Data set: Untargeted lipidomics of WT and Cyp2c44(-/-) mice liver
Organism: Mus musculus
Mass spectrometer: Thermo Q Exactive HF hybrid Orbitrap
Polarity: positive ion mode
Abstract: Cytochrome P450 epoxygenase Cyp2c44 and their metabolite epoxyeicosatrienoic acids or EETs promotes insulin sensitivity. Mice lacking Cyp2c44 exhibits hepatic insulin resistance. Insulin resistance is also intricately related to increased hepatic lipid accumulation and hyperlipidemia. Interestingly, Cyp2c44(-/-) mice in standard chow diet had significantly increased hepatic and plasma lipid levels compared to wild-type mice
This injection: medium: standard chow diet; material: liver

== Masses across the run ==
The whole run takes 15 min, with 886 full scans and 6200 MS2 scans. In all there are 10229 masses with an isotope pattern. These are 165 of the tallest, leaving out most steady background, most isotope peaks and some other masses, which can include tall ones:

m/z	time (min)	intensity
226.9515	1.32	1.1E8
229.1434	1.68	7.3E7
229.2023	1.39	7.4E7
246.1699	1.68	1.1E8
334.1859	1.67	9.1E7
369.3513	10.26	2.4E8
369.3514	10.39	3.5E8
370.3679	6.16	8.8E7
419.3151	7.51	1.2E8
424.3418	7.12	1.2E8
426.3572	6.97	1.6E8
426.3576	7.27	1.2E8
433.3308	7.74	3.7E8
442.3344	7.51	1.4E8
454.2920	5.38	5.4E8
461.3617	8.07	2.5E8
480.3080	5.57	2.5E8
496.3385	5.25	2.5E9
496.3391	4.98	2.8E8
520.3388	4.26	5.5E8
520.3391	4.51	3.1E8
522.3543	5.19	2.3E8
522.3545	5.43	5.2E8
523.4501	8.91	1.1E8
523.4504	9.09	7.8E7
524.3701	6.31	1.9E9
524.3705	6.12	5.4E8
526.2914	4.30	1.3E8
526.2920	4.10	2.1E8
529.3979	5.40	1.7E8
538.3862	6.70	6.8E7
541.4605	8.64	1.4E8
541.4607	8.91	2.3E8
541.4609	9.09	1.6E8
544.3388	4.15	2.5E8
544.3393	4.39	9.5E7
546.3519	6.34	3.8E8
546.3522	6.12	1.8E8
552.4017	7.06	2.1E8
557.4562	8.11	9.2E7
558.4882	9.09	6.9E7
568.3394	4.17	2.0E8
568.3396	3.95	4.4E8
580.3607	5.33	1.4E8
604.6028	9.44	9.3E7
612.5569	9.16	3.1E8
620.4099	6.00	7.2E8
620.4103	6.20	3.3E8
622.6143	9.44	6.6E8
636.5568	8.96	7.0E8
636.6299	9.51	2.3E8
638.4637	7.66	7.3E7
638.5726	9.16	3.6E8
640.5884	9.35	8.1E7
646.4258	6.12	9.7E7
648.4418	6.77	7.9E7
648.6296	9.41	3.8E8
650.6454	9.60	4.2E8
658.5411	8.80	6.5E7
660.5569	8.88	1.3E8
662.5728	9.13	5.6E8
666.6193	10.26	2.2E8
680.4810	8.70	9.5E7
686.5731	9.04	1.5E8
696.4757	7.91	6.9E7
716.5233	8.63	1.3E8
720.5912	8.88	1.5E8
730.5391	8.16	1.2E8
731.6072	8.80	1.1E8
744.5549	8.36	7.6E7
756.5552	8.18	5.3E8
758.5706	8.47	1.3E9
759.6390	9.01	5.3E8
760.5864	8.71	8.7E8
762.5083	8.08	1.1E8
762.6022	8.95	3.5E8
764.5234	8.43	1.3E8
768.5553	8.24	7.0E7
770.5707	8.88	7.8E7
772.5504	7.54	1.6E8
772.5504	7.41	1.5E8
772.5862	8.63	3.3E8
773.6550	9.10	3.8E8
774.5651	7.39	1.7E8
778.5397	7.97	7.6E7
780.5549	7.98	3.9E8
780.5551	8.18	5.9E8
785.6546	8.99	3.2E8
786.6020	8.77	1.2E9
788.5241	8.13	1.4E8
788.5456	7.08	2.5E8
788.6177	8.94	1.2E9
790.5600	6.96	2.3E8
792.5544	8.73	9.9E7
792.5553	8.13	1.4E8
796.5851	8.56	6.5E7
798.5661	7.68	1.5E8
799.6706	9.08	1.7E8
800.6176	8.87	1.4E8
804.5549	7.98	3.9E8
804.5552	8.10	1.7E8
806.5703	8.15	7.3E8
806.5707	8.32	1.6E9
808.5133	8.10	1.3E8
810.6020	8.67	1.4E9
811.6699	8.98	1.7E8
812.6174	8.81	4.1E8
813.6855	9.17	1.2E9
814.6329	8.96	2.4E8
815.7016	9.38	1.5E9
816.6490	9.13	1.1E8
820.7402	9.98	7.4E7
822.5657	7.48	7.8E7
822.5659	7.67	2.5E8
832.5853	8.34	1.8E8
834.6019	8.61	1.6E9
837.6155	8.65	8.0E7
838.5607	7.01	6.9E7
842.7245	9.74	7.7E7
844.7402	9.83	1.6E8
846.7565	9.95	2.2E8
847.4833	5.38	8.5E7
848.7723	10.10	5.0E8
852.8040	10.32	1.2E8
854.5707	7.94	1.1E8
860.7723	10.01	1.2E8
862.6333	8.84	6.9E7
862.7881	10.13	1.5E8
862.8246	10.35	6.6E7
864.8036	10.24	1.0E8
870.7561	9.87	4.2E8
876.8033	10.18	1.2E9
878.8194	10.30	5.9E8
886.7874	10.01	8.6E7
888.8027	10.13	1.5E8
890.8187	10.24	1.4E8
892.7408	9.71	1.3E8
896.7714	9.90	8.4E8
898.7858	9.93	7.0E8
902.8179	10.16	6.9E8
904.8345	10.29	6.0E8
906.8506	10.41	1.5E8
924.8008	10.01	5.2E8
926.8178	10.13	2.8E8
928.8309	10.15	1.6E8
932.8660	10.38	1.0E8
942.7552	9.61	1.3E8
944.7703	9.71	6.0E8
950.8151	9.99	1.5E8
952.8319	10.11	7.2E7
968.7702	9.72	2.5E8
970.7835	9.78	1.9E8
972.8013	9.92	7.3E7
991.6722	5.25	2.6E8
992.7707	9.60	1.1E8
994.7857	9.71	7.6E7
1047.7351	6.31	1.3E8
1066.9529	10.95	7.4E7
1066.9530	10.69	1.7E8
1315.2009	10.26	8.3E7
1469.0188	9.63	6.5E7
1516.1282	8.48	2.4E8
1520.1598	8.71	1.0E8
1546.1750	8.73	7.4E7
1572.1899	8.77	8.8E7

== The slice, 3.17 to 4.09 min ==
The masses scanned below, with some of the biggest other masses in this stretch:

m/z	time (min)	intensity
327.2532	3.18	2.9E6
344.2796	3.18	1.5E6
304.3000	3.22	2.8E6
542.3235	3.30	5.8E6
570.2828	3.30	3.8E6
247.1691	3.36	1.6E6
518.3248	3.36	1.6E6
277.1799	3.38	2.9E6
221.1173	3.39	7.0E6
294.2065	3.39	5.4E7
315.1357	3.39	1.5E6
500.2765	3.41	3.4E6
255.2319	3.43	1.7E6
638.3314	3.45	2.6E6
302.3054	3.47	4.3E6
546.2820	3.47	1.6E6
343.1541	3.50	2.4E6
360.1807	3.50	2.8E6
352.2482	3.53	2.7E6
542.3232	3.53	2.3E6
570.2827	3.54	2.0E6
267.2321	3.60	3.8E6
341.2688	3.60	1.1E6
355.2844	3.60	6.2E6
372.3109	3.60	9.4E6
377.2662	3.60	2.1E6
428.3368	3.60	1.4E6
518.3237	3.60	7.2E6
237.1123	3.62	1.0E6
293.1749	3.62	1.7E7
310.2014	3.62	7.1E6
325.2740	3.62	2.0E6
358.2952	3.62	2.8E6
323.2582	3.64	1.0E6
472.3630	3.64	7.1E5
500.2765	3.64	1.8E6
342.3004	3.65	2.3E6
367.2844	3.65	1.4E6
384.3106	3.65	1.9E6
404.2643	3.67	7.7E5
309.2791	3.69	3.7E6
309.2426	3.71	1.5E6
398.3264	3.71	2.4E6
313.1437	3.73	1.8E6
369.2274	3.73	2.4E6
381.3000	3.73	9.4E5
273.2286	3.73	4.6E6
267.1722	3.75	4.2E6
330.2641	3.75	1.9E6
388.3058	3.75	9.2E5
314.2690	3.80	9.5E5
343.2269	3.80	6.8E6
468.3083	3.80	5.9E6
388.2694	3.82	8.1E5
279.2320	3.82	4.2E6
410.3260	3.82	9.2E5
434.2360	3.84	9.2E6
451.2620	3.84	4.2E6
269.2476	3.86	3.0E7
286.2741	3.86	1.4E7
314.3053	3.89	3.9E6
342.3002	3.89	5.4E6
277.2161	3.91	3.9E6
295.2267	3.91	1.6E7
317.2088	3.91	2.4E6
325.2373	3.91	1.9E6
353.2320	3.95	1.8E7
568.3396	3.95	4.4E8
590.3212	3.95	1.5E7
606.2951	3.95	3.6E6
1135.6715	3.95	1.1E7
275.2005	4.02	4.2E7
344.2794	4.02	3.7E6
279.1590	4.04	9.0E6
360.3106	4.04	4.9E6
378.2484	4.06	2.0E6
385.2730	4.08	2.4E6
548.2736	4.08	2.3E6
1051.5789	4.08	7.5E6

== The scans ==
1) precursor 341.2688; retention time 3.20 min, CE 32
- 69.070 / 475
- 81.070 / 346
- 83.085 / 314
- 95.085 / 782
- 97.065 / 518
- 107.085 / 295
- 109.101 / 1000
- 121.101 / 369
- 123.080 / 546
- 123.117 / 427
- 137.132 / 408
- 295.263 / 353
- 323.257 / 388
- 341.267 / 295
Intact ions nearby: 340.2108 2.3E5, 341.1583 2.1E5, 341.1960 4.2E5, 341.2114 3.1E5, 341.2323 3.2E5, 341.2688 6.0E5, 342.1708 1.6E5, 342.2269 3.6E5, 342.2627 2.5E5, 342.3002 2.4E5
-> C20H37O4+; most likely C20H36O4 as [M+H]+. No structure assigned. (p = 0.83) The spectrum may be mixed.
Fragment ions:
- 69.070: C5H9+
- 81.070: C6H9+
- 83.085: C6H11+
- 95.085: C7H11+
- 97.065: C6H9O+
- 107.085: C8H11+
- 109.101: C8H13+
- 137.132: C10H17+
- 295.263: C19H35O2+ (loss of CH2O2)
- 323.257: C20H35O3+ (loss of H2O)
- 341.267: C20H37O4+ precursor

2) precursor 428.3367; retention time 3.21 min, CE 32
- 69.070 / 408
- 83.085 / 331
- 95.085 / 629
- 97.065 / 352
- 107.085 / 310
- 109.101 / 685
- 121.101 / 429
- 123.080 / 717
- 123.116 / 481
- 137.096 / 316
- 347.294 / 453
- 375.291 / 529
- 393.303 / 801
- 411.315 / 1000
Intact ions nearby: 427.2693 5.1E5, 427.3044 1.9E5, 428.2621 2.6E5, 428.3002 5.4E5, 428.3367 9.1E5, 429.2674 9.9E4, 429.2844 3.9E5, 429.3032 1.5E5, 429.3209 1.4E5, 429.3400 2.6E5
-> C24H46NO5+; most likely C24H42O5 as [M+NH4]+. No structure assigned. (p = 0.96) The spectrum may be mixed.
Fragment ions:
- 69.070: C5H9+
- 83.085: C6H11+
- 95.085: C7H11+
- 97.065: C6H9O+
- 107.085: C8H11+
- 109.101: C8H13+
- 137.096: C9H13O+
- 347.294: C23H39O2+

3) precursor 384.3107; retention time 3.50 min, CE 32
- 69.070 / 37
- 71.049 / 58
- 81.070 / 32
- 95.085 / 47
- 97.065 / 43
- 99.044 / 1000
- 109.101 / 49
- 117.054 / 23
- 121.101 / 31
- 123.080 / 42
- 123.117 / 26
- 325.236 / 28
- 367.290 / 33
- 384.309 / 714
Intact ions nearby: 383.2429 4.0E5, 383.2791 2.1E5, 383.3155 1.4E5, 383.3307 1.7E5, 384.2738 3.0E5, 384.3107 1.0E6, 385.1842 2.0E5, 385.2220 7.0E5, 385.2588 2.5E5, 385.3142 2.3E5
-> The ion is C22H42NO4+. (p = 0.94).
Fragment ions:
- 71.049: C4H7O+
- 95.085: C7H11+
- 97.065: C6H9O+
- 99.044: C5H7O2+
- 109.101: C8H13+
- 384.309: C22H42NO4+ precursor

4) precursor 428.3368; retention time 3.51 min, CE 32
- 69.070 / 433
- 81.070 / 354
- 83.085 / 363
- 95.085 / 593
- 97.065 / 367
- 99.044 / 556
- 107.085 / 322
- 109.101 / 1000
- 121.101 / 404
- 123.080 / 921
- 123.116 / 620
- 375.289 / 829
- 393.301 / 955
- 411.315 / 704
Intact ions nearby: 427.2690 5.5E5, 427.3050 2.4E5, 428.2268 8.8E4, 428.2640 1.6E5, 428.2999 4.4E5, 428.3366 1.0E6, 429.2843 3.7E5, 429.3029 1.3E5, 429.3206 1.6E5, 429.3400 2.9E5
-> C24H46NO5+; most likely C24H42O5 as [M+NH4]+. No structure assigned. (p = 0.97).
Fragment ions:
- 69.070: C5H9+
- 81.070: C6H9+
- 83.085: C6H11+
- 95.085: C7H11+
- 97.065: C6H9O+
- 99.044: C5H7O2+
- 107.085: C8H11+
- 109.101: C8H13+
- 375.289: C24H39O3+ (loss of 2 H2O + NH3)
- 393.301: C24H41O4+ (loss of H2O + NH3)

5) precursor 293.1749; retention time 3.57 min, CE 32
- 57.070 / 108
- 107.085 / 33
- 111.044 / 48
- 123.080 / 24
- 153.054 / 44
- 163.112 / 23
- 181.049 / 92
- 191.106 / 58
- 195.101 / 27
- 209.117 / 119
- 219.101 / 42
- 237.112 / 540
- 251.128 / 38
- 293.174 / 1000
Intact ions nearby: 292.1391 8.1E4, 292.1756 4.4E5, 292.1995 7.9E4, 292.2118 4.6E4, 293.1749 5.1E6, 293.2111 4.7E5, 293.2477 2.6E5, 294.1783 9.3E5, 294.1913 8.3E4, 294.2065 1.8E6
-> The ion is C17H25O4+. (p = 0.99).
Fragment ions:
- 57.070: C4H9+
- 107.085: C8H11+ (loss of C9H14O4)
- 111.044: C6H7O2+ (loss of C11H18O2)
- 153.054: C8H9O3+ (loss of C9H16O)
- 163.112: C11H15O+ (loss of C6H10O3)
- 181.049: C9H9O4+ (loss of C8H16)
- 191.106: C12H15O2+ (loss of C5H10O2)
- 195.101: C11H15O3+ (loss of C6H10O)
- 209.117: C12H17O3+ (loss of C5H8O)
- 219.101: C13H15O3+ (loss of C4H10O)
- 237.112: C13H17O4+ (loss of C4H8)
- 251.128: C14H19O4+ (loss of C3H6)
- 293.174: C17H25O4+ precursor

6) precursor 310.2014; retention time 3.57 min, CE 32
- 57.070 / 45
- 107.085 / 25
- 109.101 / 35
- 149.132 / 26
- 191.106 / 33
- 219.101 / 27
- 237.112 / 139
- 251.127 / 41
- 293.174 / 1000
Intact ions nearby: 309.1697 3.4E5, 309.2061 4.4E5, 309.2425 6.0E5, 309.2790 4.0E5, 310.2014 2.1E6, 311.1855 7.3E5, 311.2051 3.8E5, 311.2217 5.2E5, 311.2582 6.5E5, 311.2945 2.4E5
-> C17H28NO4+; most likely C17H24O4 as [M+NH4]+. No structure assigned. (p = 0.96).
Fragment ions:
- 57.070: C4H9+
- 237.112: C13H17O4+ (loss of C4H11N)
- 251.127: C14H19O4+ (loss of C3H9N)
- 293.174: C17H25O4+ (loss of NH3)

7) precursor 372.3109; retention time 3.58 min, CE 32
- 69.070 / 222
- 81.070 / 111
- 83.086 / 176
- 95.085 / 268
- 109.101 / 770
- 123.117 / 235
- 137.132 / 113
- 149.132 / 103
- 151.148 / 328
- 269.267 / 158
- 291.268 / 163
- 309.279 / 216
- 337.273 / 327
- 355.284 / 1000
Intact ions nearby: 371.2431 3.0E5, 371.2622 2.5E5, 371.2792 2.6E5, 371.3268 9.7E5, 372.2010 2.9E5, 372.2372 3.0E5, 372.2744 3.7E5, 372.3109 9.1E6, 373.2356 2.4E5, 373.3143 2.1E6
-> C21H42NO4+; most likely C21H38O4 as [M+NH4]+. No structure assigned. (p = 0.97).
Fragment ions:
- 69.070: C5H9+
- 81.070: C6H9+
- 83.086: C6H11+
- 95.085: C7H11+
- 109.101: C8H13+
- 137.132: C10H17+
- 149.132: C11H17+
- 151.148: C11H19+
- 291.268: C20H35O+
- 309.279: C20H37O2+ (loss of CH5NO2)
- 337.273: C21H37O3+ (loss of H2O + NH3)
- 355.284: C21H39O4+ (loss of NH3)

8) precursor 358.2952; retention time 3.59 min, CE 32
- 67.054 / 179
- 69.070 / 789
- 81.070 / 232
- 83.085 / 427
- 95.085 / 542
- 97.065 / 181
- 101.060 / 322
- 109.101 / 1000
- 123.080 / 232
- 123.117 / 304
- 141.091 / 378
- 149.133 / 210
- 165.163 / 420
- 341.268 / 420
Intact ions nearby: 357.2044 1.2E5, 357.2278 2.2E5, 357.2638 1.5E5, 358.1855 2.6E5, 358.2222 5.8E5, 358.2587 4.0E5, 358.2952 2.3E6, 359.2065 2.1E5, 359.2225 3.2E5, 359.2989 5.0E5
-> This mass peaks at the same time as that of scan 1, and together they fit one molecule, C20H36O4, as [M+H]+ there and [M+NH4]+ here. That would make the ion C20H40NO4+.
Fragment ions:
- 67.054: C5H7+
- 69.070: C5H9+
- 81.070: C6H9+
- 83.085: C6H11+
- 95.085: C7H11+
- 97.065: C6H9O+
- 101.060: C5H9O2+
- 109.101: C8H13+
- 141.091: C8H13O2+
- 149.133: C11H17+
- 165.163: C12H21+ (loss of C8H19NO4)
- 341.268: C20H37O4+ (loss of NH3)

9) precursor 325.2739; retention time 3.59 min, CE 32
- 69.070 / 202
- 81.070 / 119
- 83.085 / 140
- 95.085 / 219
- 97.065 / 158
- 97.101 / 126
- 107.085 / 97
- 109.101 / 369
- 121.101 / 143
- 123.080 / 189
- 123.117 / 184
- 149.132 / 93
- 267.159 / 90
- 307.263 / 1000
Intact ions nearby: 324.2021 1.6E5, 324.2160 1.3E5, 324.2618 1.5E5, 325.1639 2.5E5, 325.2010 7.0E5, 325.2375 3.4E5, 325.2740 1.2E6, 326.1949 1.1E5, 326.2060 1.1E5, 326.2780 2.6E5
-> The ion is C20H37O3+. (p = 1.00).
Fragment ions:
- 69.070: C5H9+
- 81.070: C6H9+
- 83.085: C6H11+
- 95.085: C7H11+
- 97.065: C6H9O+
- 97.101: C7H13+
- 107.085: C8H11+
- 109.101: C8H13+
- 149.132: C11H17+ (loss of C9H20O3)
- 307.263: C20H35O2+ (loss of H2O)

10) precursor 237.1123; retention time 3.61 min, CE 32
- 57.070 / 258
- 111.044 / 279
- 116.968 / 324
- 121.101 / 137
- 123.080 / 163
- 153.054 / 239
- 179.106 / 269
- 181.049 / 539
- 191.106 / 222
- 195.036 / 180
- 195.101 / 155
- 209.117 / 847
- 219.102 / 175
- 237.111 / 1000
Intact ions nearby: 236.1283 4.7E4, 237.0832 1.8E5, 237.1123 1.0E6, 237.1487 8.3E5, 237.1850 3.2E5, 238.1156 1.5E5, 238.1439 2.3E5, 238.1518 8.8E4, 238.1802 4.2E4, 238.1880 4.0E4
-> Appears at about the same time as scan 6, which has this ion among its fragments, so it may be a piece formed before the scan. Going by this scan only: The ion is C13H17O4+. (p = 0.99).
Possible structures for C13H16O4 [M+H]+ (probability):
- 11% CC1(C)CC(=O)C2=C(C1)OC1OC(=O)CC21C
- 6% CC1(C)CC(=O)C2=C(C1)OC1(CCC(=O)O1)C2
- 83% none of these
Fragment ions:
- 57.070: C4H9+ (loss of C9H8O4)
- 111.044: C6H7O2+ (loss of C7H10O2)
- 153.054: C8H9O3+ (loss of C5H8O)
- 179.106: C11H15O2+ (loss of C2H2O2)
- 181.049: C9H9O4+ (loss of C4H8)
- 191.106: C12H15O2+ (loss of CH2O2)
- 195.101: C11H15O3+ (loss of C2H2O)
- 209.117: C12H17O3+ (loss of CO)
- 219.102: C13H15O3+ (loss of H2O)
- 237.111: C13H17O4+ precursor

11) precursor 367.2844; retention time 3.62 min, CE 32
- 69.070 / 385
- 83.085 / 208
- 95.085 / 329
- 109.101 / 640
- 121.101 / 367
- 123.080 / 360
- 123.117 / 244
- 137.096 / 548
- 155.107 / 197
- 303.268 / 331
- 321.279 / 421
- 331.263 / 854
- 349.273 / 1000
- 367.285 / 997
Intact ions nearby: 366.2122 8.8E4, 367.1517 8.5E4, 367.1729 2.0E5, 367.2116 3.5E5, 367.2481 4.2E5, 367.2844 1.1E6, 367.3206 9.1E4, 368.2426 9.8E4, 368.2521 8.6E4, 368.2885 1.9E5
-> The ion is C22H39O4+. (p = 0.98).
Fragment ions:
- 69.070: C5H9+
- 83.085: C6H11+
- 95.085: C7H11+
- 109.101: C8H13+
- 137.096: C9H13O+
- 155.107: C9H15O2+
- 303.268: C21H35O+ (loss of CH2O2 + H2O)
- 321.279: C21H37O2+ (loss of CH2O2)
- 331.263: C22H35O2+ (loss of 2 H2O)
- 349.273: C22H37O3+ (loss of H2O)
- 367.285: C22H39O4+ precursor

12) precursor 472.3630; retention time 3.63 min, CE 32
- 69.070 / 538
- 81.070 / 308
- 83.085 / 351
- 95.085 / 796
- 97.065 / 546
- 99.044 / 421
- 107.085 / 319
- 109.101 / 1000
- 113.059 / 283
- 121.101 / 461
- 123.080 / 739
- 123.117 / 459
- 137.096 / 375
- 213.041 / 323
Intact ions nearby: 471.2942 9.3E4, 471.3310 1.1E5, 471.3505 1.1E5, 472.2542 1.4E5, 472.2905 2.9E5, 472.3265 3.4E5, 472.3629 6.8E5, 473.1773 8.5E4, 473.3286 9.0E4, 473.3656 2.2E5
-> C26H50NO6+; most likely C26H46O6 as [M+NH4]+. No structure assigned. (p = 0.91).
Fragment ions:
- 69.070: C5H9+
- 81.070: C6H9+
- 83.085: C6H11+
- 95.085: C7H11+
- 97.065: C6H9O+
- 99.044: C5H7O2+
- 107.085: C8H11+
- 109.101: C8H13+
- 113.059: C6H9O2+
- 137.096: C9H13O+

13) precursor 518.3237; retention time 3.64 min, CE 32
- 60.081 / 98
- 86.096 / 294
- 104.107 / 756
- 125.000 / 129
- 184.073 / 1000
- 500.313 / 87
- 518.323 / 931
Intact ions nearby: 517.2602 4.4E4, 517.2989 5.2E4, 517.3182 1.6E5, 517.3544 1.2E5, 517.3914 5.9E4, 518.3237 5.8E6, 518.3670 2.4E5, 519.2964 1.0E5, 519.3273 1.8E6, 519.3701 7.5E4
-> Level 3: LPC 18:3 | C26H48NO7P | [M+H]+.
Fragment ions:
- 60.081: C3H10N+
- 86.096: C5H12N+
- 104.107: C5H14NO+
- 125.000: C2H6O4P+
- 184.073: C5H15NO4P+
- 500.313: C26H47NO6P+ (loss of H2O)
- 518.323: C26H49NO7P+ precursor

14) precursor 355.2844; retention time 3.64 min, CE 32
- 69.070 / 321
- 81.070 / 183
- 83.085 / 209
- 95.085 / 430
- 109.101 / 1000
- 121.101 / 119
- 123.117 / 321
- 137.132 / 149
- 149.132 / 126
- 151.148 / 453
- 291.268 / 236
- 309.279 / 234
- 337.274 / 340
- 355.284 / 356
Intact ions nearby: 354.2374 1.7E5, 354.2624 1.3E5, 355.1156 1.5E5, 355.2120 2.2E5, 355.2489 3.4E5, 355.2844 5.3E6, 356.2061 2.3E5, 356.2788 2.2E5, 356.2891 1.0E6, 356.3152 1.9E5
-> Appears at about the same time as scan 7, and together they fit one molecule, C21H38O4, as [M+NH4]+ there and [M+H]+ here. So this ion is probably C21H39O4+.
Fragment ions:
- 69.070: C5H9+
- 81.070: C6H9+
- 83.085: C6H11+
- 95.085: C7H11+
- 109.101: C8H13+
- 137.132: C10H17+
- 149.132: C11H17+
- 151.148: C11H19+
- 291.268: C20H35O+ (loss of CH2O2 + H2O)
- 309.279: C20H37O2+ (loss of CH2O2)
- 337.274: C21H37O3+ (loss of H2O)
- 355.284: C21H39O4+ precursor

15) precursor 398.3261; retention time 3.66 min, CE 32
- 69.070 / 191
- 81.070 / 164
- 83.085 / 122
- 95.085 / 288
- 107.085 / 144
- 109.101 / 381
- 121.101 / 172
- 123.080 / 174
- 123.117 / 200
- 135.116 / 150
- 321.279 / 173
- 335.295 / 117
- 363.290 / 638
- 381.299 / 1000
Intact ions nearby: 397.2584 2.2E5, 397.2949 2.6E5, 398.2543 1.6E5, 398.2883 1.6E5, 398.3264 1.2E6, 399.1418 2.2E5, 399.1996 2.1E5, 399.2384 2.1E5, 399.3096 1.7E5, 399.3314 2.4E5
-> C23H44NO4+; most likely C23H40O4 as [M+NH4]+. No structure assigned. (p = 0.99).
Fragment ions:
- 69.070: C5H9+
- 81.070: C6H9+
- 83.085: C6H11+
- 95.085: C7H11+
- 107.085: C8H11+
- 109.101: C8H13+
- 135.116: C10H15+
- 321.279: C21H37O2+ (loss of C2H7NO2)
- 335.295: C22H39O2+ (loss of CH5NO2)
- 363.290: C23H39O3+ (loss of H2O + NH3)
- 381.299: C23H41O4+ (loss of NH3)

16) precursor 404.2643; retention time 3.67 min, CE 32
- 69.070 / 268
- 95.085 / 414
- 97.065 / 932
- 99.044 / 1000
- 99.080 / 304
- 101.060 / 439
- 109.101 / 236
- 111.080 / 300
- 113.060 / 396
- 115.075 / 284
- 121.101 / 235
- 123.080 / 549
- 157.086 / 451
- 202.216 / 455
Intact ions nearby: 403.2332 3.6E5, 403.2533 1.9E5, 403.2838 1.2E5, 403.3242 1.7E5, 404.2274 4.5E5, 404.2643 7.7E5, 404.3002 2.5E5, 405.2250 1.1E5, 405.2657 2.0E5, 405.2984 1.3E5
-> The ion is C20H38NO7+. (p = 0.97).
Fragment ions:
- 69.070: C5H9+
- 95.085: C7H11+
- 97.065: C6H9O+
- 99.044: C5H7O2+
- 99.080: C6H11O+
- 101.060: C5H9O2+
- 109.101: C8H13+
- 111.080: C7H11O+
- 113.060: C6H9O2+
- 115.075: C6H11O2+
- 157.086: C8H13O3+
- 202.216: C12H28NO+

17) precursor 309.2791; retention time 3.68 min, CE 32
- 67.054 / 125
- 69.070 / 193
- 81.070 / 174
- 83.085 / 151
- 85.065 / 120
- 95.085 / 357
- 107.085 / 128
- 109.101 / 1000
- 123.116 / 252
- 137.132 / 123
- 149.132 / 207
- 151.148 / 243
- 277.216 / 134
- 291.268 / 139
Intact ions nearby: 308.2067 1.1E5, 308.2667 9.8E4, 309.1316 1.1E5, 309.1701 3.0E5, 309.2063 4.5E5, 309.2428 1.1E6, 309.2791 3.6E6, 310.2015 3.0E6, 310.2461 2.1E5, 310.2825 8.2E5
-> The ion is C20H37O2+. (p = 1.00).
Fragment ions:
- 67.054: C5H7+
- 69.070: C5H9+
- 81.070: C6H9+
- 83.085: C6H11+
- 85.065: C5H9O+
- 95.085: C7H11+
- 107.085: C8H11+
- 109.101: C8H13+
- 137.132: C10H17+ (loss of C10H20O2)
- 149.132: C11H17+ (loss of C9H20O2)
- 151.148: C11H19+ (loss of C9H18O2)
- 291.268: C20H35O+ (loss of H2O)

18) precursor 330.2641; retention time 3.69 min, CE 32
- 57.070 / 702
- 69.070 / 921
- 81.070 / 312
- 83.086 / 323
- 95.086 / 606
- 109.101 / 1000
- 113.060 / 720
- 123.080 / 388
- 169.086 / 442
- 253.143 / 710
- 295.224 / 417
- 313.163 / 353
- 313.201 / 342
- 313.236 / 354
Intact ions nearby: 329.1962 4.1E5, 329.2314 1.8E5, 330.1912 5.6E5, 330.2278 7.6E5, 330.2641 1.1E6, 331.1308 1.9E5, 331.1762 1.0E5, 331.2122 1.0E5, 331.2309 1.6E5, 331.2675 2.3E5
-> C18H36NO4+; most likely C18H32O4 as [M+NH4]+. No structure assigned. (p = 0.94).
Fragment ions:
- 57.070: C4H9+
- 69.070: C5H9+
- 81.070: C6H9+
- 83.086: C6H11+
- 95.086: C7H11+
- 109.101: C8H13+
- 113.060: C6H9O2+
- 169.086: C9H13O3+
- 313.236: C18H33O4+ (loss of NH3)

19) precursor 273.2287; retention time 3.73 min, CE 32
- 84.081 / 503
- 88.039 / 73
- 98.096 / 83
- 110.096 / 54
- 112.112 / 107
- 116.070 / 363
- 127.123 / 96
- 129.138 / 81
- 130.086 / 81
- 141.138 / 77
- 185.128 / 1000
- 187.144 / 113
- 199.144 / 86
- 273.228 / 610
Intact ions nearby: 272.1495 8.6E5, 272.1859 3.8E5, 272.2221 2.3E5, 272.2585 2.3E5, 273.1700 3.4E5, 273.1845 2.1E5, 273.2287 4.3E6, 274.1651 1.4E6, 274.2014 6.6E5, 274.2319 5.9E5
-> C13H29N4O2+; most likely C13H28N4O2 as [M+H]+. No structure assigned. (p = 0.78).
Fragment ions:
- 84.081: C5H10N+ (loss of C8H19N3O2)
- 88.039: C3H6NO2+ (loss of C10H23N3)
- 98.096: C6H12N+ (loss of C7H17N3O2)
- 110.096: C7H12N+ (loss of C6H17N3O2)
- 112.112: C7H14N+ (loss of C6H15N3O2)
- 116.070: C5H10NO2+ (loss of C8H19N3)
- 127.123: C7H15N2+ (loss of C6H14N2O2)
- 129.138: C7H17N2+ (loss of C6H12N2O2)
- 130.086: C6H12NO2+ (loss of C7H17N3)
- 141.138: C8H17N2+ (loss of C5H12N2O2)
- 185.128: C9H17N2O2+ (loss of C4H12N2)
- 187.144: C9H19N2O2+ (loss of C4H10N2)
- 199.144: C10H19N2O2+ (loss of C3H10N2)
- 273.228: C13H29N4O2+ precursor

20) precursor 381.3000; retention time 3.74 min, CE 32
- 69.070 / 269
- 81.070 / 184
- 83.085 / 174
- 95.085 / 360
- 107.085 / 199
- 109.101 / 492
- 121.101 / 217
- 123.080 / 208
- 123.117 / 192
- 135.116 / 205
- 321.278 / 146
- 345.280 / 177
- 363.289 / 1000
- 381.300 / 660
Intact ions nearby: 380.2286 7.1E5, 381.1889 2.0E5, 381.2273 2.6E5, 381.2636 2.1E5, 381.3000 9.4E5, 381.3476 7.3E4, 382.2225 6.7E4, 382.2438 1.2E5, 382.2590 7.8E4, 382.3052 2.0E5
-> Appears at about the same time as scan 15, and together they fit one molecule, C23H40O4, as [M+NH4]+ there and [M+H]+ here. The ion is then C23H41O4+.
Fragment ions:
- 69.070: C5H9+
- 81.070: C6H9+
- 83.085: C6H11+
- 95.085: C7H11+
- 107.085: C8H11+
- 109.101: C8H13+
- 135.116: C10H15+
- 321.278: C21H37O2+ (loss of C2H4O2)
- 345.280: C23H37O2+ (loss of 2 H2O)
- 363.289: C23H39O3+ (loss of H2O)
- 381.300: C23H41O4+ precursor

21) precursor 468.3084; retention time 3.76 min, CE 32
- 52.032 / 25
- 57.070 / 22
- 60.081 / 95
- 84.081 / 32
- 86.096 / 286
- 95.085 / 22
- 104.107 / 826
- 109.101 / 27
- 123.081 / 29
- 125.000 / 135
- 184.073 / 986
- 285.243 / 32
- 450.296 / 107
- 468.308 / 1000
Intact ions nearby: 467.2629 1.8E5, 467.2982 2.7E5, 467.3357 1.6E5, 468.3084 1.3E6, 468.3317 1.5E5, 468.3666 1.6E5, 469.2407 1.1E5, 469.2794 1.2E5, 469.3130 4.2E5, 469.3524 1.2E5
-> Fragments are those of a lysophosphatidylcholine. Mass fits LPC 14:0, C22H46NO7P, as [M+H]+.
Fragment ions:
- 60.081: C3H10N+
- 86.096: C5H12N+
- 104.107: C5H14NO+
- 125.000: C2H6O4P+
- 184.073: C5H15NO4P+
- 450.296: C22H45NO6P+ (loss of H2O)
- 468.308: C22H47NO7P+ precursor

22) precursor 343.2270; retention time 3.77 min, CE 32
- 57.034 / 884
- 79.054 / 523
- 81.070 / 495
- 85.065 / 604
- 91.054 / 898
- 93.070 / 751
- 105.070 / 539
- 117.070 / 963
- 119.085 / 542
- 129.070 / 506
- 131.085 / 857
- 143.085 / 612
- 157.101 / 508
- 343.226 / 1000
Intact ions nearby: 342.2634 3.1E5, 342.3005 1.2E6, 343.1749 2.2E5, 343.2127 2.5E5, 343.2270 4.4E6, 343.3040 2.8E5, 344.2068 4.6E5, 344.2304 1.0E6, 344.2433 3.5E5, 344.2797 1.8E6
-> The ion is C22H31O3+. (p = 1.00).
Fragment ions:
- 57.034: C3H5O+
- 79.054: C6H7+
- 81.070: C6H9+
- 85.065: C5H9O+
- 91.054: C7H7+
- 93.070: C7H9+
- 105.070: C8H9+
- 117.070: C9H9+
- 119.085: C9H11+
- 129.070: C10H9+
- 131.085: C10H11+
- 143.085: C11H11+
- 157.101: C12H13+ (loss of C10H18O3)
- 343.226: C22H31O3+ precursor

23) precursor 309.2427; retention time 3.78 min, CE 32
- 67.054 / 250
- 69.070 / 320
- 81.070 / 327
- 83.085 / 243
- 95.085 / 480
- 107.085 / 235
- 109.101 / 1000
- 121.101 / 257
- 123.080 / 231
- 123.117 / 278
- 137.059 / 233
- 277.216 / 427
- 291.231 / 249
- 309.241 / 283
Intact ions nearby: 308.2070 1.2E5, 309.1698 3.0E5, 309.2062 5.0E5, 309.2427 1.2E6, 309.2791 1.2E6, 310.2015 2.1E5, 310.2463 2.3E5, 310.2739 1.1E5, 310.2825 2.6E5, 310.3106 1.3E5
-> Tentatively the lipid FA 18:3;O methyl ester (C19H32O3, [M+H]+). (p = 0.61) The spectrum may be mixed.
Fragment ions:
- 67.054: C5H7+
- 69.070: C5H9+
- 81.070: C6H9+
- 83.085: C6H11+
- 95.085: C7H11+
- 107.085: C8H11+
- 109.101: C8H13+
- 137.059: C8H9O2+ (loss of C11H24O)
- 277.216: C18H29O2+ (loss of CH4O)
- 291.231: C19H31O2+ (loss of H2O)
- 309.241: C19H33O3+ precursor

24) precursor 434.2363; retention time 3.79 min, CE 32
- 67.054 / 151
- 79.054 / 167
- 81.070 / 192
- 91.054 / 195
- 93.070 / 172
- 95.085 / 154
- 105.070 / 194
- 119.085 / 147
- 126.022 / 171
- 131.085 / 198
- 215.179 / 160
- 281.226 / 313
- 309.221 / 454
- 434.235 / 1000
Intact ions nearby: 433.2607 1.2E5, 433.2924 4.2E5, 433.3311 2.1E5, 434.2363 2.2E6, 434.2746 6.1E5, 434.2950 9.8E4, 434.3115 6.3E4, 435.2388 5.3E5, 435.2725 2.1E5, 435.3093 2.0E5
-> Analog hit: FA 22:6 amide of taurine | [M+H]+ | delta -2.0157 | -H2. Formula C24H35NO4S, [M+H]+. Most simply two fewer hydrogens (one more ring or double bond), position undetermined. Treat the relationship as a lead only.
Fragment ions:
- 79.054: C6H7+
- 91.054: C7H7+
- 93.070: C7H9+
- 95.085: C7H11+
- 105.070: C8H9+
- 119.085: C9H11+
- 126.022: C2H8NO3S+
- 131.085: C10H11+
- 215.179: C16H23+
- 309.221: C22H29O+ (loss of C2H7NO3S)
- 434.235: C24H36NO4S+ precursor

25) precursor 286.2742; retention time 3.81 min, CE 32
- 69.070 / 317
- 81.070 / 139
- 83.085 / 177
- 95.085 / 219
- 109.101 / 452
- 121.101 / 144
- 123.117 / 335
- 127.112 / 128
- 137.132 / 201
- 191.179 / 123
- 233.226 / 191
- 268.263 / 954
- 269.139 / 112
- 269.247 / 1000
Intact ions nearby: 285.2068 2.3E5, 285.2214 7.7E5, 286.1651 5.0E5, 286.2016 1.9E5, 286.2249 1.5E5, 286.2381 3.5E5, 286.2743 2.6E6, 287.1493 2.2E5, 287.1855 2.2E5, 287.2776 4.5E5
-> The ion is C17H36NO2+. (p = 1.00).
Fragment ions:
- 69.070: C5H9+
- 81.070: C6H9+
- 83.085: C6H11+
- 95.085: C7H11+
- 109.101: C8H13+
- 127.112: C8H15O+ (loss of C9H21NO)
- 137.132: C10H17+
- 191.179: C14H23+
- 233.226: C17H29+ (loss of 2 H2O + NH3)
- 268.263: C17H34NO+ (loss of H2O)
- 269.247: C17H33O2+ (loss of NH3)

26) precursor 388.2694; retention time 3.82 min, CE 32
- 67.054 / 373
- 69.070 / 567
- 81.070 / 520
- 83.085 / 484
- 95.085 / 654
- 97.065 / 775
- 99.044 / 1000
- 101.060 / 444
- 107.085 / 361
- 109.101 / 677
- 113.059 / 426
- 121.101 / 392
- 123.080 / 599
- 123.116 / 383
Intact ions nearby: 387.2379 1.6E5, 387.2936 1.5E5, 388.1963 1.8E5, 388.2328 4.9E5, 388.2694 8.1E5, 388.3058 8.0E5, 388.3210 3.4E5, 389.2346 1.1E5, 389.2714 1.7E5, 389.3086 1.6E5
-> C20H38NO6+; most likely C20H34O6 as [M+NH4]+. No structure assigned. (p = 0.85) The spectrum may be mixed.
Fragment ions:
- 67.054: C5H7+
- 69.070: C5H9+
- 81.070: C6H9+
- 83.085: C6H11+
- 95.085: C7H11+
- 97.065: C6H9O+
- 99.044: C5H7O2+
- 101.060: C5H9O2+
- 107.085: C8H11+
- 109.101: C8H13+
- 113.059: C6H9O2+

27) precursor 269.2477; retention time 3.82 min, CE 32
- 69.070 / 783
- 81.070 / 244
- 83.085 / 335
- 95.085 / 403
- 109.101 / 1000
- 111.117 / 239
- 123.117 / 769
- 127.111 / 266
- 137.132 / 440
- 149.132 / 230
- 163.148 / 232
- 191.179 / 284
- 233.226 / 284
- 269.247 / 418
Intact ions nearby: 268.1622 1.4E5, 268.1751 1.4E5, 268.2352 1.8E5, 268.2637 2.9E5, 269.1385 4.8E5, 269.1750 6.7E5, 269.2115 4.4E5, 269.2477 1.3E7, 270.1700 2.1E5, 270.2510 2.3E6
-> The ion is C17H33O2+. (p = 1.00).
Fragment ions:
- 69.070: C5H9+
- 81.070: C6H9+ (loss of C11H24O2)
- 83.085: C6H11+ (loss of C11H22O2)
- 95.085: C7H11+ (loss of C10H22O2)
- 109.101: C8H13+ (loss of C9H20O2)
- 111.117: C8H15+ (loss of C9H18O2)
- 127.111: C8H15O+ (loss of C9H18O)
- 137.132: C10H17+ (loss of C7H16O2)
- 191.179: C14H23+
- 233.226: C17H29+ (loss of 2 H2O)
- 269.247: C17H33O2+ precursor

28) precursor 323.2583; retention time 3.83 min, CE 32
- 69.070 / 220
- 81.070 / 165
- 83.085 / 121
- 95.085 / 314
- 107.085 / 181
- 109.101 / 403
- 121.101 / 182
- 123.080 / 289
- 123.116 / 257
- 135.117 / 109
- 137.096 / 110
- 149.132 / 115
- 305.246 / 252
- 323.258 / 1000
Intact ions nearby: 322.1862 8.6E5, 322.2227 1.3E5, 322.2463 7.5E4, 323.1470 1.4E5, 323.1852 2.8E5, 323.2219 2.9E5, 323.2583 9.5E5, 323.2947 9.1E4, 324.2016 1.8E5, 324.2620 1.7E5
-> This mass peaks at the same time as that of scan 1, and together they fit one molecule, C20H36O4, as [M+H]+ there and [M+H-H2O]+ here. So this ion is probably C20H35O3+.
Fragment ions:
- 69.070: C5H9+
- 81.070: C6H9+
- 83.085: C6H11+
- 95.085: C7H11+
- 107.085: C8H11+
- 109.101: C8H13+
- 135.117: C10H15+ (loss of C10H20O3)
- 137.096: C9H13O+ (loss of C11H22O2)
- 149.132: C11H17+ (loss of C9H18O3)
- 305.246: C20H33O2+ (loss of H2O)
- 323.258: C20H35O3+ precursor

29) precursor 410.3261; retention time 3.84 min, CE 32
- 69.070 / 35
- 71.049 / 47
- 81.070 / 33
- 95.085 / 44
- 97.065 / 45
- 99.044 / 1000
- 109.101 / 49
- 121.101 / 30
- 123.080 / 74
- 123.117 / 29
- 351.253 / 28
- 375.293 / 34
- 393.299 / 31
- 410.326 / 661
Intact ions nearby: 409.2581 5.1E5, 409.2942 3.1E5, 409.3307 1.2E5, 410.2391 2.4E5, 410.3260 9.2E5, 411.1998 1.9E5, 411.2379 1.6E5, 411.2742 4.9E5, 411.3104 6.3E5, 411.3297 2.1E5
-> The ion is C24H44NO4+. (p = 0.99).
Fragment ions:
- 71.049: C4H7O+
- 95.085: C7H11+
- 97.065: C6H9O+
- 99.044: C5H7O2+
- 109.101: C8H13+
- 410.326: C24H44NO4+ precursor

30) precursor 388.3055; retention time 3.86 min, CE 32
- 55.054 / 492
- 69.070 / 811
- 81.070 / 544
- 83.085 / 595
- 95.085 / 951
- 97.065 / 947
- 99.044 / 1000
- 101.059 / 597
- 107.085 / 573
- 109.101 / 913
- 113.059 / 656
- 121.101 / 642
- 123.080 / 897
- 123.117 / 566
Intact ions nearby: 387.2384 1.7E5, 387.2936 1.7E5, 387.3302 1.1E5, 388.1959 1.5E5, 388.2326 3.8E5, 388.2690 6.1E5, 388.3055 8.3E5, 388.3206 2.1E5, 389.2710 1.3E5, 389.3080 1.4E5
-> C21H42NO5+; most likely C21H38O5 as [M+NH4]+. No structure assigned. (p = 0.96).
Fragment ions:
- 55.054: C4H7+
- 69.070: C5H9+
- 81.070: C6H9+
- 83.085: C6H11+
- 95.085: C7H11+
- 97.065: C6H9O+
- 99.044: C5H7O2+
- 101.059: C5H9O2+
- 107.085: C8H11+
- 109.101: C8H13+
- 113.059: C6H9O2+

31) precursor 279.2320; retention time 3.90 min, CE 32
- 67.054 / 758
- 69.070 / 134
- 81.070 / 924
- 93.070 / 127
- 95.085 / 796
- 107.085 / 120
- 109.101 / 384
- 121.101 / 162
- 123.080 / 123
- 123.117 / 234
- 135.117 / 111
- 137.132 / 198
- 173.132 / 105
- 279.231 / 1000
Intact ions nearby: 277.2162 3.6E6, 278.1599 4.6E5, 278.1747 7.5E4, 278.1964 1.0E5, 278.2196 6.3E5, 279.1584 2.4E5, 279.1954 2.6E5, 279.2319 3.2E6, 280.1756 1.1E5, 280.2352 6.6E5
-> The ion is C18H31O2+. (p = 1.00). Likely class: Fatty Acyls.
Fragment ions:
- 67.054: C5H7+
- 69.070: C5H9+
- 81.070: C6H9+ (loss of C12H22O2)
- 93.070: C7H9+ (loss of C11H22O2)
- 95.085: C7H11+ (loss of C11H20O2)
- 107.085: C8H11+ (loss of C10H20O2)
- 109.101: C8H13+ (loss of C10H18O2)
- 135.117: C10H15+ (loss of C8H16O2)
- 137.132: C10H17+ (loss of C8H14O2)
- 279.231: C18H31O2+ precursor

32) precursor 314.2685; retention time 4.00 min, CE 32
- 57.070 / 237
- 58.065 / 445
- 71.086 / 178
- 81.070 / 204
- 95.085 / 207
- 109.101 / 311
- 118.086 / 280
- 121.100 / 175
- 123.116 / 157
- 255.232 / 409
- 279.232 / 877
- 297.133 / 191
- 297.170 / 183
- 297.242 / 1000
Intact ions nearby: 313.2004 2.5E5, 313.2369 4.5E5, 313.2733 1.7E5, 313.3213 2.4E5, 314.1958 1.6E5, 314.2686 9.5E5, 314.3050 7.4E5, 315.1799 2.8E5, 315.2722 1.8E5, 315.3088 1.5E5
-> The ion is C18H36NO3+. (p = 1.00).
Fragment ions:
- 57.070: C4H9+
- 71.086: C5H11+
- 81.070: C6H9+
- 95.085: C7H11+
- 109.101: C8H13+
- 255.232: C16H31O2+ (loss of C2H5NO)
- 279.232: C18H31O2+ (loss of H2O + NH3)
- 297.242: C18H33O3+ (loss of NH3)

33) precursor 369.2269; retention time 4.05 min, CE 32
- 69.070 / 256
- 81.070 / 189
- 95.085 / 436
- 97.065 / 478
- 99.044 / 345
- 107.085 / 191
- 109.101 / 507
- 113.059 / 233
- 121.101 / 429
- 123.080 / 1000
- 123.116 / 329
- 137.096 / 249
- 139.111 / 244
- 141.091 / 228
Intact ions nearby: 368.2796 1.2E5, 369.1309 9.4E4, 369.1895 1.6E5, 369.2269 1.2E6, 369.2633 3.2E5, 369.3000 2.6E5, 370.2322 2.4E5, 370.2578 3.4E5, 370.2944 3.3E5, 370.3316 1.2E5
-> C20H33O6+; most likely C20H32O6 as [M+H]+. No structure assigned. (p = 0.80).
Fragment ions:
- 69.070: C5H9+
- 81.070: C6H9+
- 95.085: C7H11+
- 97.065: C6H9O+
- 99.044: C5H7O2+
- 107.085: C8H11+
- 109.101: C8H13+
- 113.059: C6H9O2+
- 137.096: C9H13O+
- 139.111: C9H15O+
- 141.091: C8H13O2+

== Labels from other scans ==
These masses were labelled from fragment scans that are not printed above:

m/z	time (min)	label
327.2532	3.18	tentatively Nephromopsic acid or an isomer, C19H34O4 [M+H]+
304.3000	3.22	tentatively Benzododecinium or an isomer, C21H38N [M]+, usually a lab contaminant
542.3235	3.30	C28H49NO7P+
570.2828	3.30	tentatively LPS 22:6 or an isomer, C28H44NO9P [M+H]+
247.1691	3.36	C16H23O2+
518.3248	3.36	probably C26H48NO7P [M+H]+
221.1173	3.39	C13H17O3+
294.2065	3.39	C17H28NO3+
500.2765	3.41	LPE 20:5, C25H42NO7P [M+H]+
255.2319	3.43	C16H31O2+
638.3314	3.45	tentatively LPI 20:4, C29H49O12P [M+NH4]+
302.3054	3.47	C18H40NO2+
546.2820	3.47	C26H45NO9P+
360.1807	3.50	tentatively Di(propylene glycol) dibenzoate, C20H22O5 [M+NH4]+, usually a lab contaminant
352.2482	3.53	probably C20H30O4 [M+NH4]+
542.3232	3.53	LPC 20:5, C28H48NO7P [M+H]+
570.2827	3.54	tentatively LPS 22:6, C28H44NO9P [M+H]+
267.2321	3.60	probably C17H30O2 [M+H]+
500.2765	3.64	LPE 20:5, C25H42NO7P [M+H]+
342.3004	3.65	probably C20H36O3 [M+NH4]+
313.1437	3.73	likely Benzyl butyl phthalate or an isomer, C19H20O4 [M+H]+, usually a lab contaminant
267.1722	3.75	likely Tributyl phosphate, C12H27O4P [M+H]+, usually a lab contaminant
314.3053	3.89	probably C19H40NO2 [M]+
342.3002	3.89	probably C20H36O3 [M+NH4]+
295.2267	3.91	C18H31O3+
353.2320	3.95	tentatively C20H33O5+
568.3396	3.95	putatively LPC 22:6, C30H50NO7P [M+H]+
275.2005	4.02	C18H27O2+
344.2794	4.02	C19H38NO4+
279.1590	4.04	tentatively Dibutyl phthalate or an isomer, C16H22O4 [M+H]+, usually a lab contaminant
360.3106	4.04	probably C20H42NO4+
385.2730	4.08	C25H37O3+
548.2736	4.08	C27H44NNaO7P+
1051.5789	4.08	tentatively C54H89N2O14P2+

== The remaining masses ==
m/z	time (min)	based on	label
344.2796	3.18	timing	probably [M+NH4]+ of the molecule that gives 327.2532 (tentatively Nephromopsic acid or an isomer)
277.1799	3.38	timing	probably [M+H]+ of the molecule that gives 294.2065 (C17H24O3)
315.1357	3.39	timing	probably [M+K]+ of the molecule that gives 294.2065 (C17H24O3)
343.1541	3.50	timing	probably [M+H]+ of the molecule that gives 360.1807 (tentatively Di(propylene glycol) dibenzoate), usually a lab contaminant
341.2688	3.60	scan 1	probably C20H36O4 [M+H]+ (the spectrum may be mixed)
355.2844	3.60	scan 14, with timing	probably [M+H]+ of the molecule that gives 372.3109 (C21H38O4)
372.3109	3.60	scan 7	probably C21H38O4 [M+NH4]+
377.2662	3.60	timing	probably [M+Na]+ of the molecule that gives 372.3109 (C21H38O4)
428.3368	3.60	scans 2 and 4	probably C24H42O5 [M+NH4]+ (the spectrum may be mixed)
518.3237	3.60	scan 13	LPC 18:3, C26H48NO7P [M+H]+
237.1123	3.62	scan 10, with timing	C13H17O4+, probably an in-source fragment of the molecule that gives 310.2014 (C17H24O4)
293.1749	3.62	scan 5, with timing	probably [M+H]+ of the molecule that gives 310.2014 (C17H24O4)
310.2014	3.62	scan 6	probably C17H24O4 [M+NH4]+
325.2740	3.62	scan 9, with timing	probably [M+H]+ of the molecule that gives 342.3004 (C20H36O3)
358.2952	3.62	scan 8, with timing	probably [M+NH4]+ of the molecule that gives 341.2688 (C20H36O4)
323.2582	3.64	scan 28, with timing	probably [M+H-H2O]+ of the molecule that gives 341.2688 (C20H36O4)
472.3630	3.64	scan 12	probably C26H46O6 [M+NH4]+
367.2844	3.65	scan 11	C22H39O4+
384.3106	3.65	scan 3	C22H42NO4+
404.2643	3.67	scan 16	C20H38NO7+
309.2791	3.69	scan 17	C20H37O2+
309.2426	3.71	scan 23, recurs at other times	tentatively FA 18:3;O methyl ester, C19H32O3 [M+H]+ (the spectrum may be mixed) (perhaps background, or a peak's tail)
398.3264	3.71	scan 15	probably C23H40O4 [M+NH4]+
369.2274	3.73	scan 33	probably C20H32O6 [M+H]+
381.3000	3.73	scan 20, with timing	probably [M+H]+ of the molecule that gives 398.3264 (C23H40O4)
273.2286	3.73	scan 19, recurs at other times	probably C13H28N4O2 [M+H]+ (perhaps background, or a peak's tail)
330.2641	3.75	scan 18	probably C18H32O4 [M+NH4]+
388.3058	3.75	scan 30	probably C21H38O5 [M+NH4]+
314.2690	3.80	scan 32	C18H36NO3+
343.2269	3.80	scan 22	C22H31O3+
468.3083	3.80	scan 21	LPC 14:0, C22H46NO7P [M+H]+
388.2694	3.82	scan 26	probably C20H34O6 [M+NH4]+ (the spectrum may be mixed)
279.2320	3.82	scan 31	C18H31O2+
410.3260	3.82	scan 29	C24H44NO4+
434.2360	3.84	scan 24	probably C24H35NO4S [M+H]+
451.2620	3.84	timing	probably [M+NH4]+ of the molecule that gives 434.2360 (C24H35NO4S)
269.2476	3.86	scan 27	C17H33O2+
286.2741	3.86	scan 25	C17H36NO2+
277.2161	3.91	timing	probably [M+H-H2O]+ of the molecule that gives 295.2267 (C18H30O3)
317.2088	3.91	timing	probably [M+Na]+ of the molecule that gives 295.2267 (C18H30O3)
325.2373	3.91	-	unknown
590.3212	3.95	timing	probably [M+Na]+ of the molecule that gives 568.3396 (putatively LPC 22:6)
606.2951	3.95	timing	probably [M+K]+ of the molecule that gives 568.3396 (putatively LPC 22:6)
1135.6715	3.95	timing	probably [2M+H]+ of the molecule that gives 568.3396 (putatively LPC 22:6)
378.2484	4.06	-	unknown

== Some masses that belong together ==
- At 3.18 min, 2 masses probably come from one molecule, tentatively Nephromopsic acid or an isomer (C19H34O4): 327.2532 [M+H]+ and 344.2796 [M+NH4]+.
- At 3.39 min, 3 masses probably come from one molecule, C17H24O3: 294.2065 [M+NH4]+, 277.1799 [M+H]+ and 315.1357 [M+K]+.
- At 3.50 min, 2 masses probably come from one molecule, tentatively Di(propylene glycol) dibenzoate (C20H22O5), usually a lab contaminant: 360.1807 [M+NH4]+ and 343.1541 [M+H]+.
- At 3.60 min, 3 masses probably come from one molecule, C21H38O4: 372.3109 [M+NH4]+, 355.2844 [M+H]+ and 377.2662 [M+Na]+.
- At 3.60 min, 3 masses probably come from one molecule, C20H36O4: 341.2688 [M+H]+, 358.2952 [M+NH4]+ and 323.2582 [M+H-H2O]+.
- At 3.62 min, 3 masses probably come from one molecule, C17H24O4: 310.2014 [M+NH4]+, 293.1749 [M+H]+ and 237.1123 fragment.
- At 3.65 min, 2 masses probably come from one molecule, C20H36O3: 342.3004 [M+NH4]+ and 325.2740 [M+H]+.
- At 3.71 min, 2 masses probably come from one molecule, C23H40O4: 398.3264 [M+NH4]+ and 381.3000 [M+H]+.
- At 3.84 min, 2 masses probably come from one molecule, C24H35NO4S: 434.2360 [M+H]+ and 451.2620 [M+NH4]+.
- At 3.91 min, 3 masses probably come from one molecule, C18H30O3: 295.2267 [M+H]+, 317.2088 [M+Na]+ and 277.2161 [M+H-H2O]+.
- At 3.95 min, 4 masses probably come from one molecule, putatively LPC 22:6 (C30H50NO7P): 568.3396 [M+H]+, 590.3212 [M+Na]+, 606.2951 [M+K]+ and 1135.6715 [2M+H]+.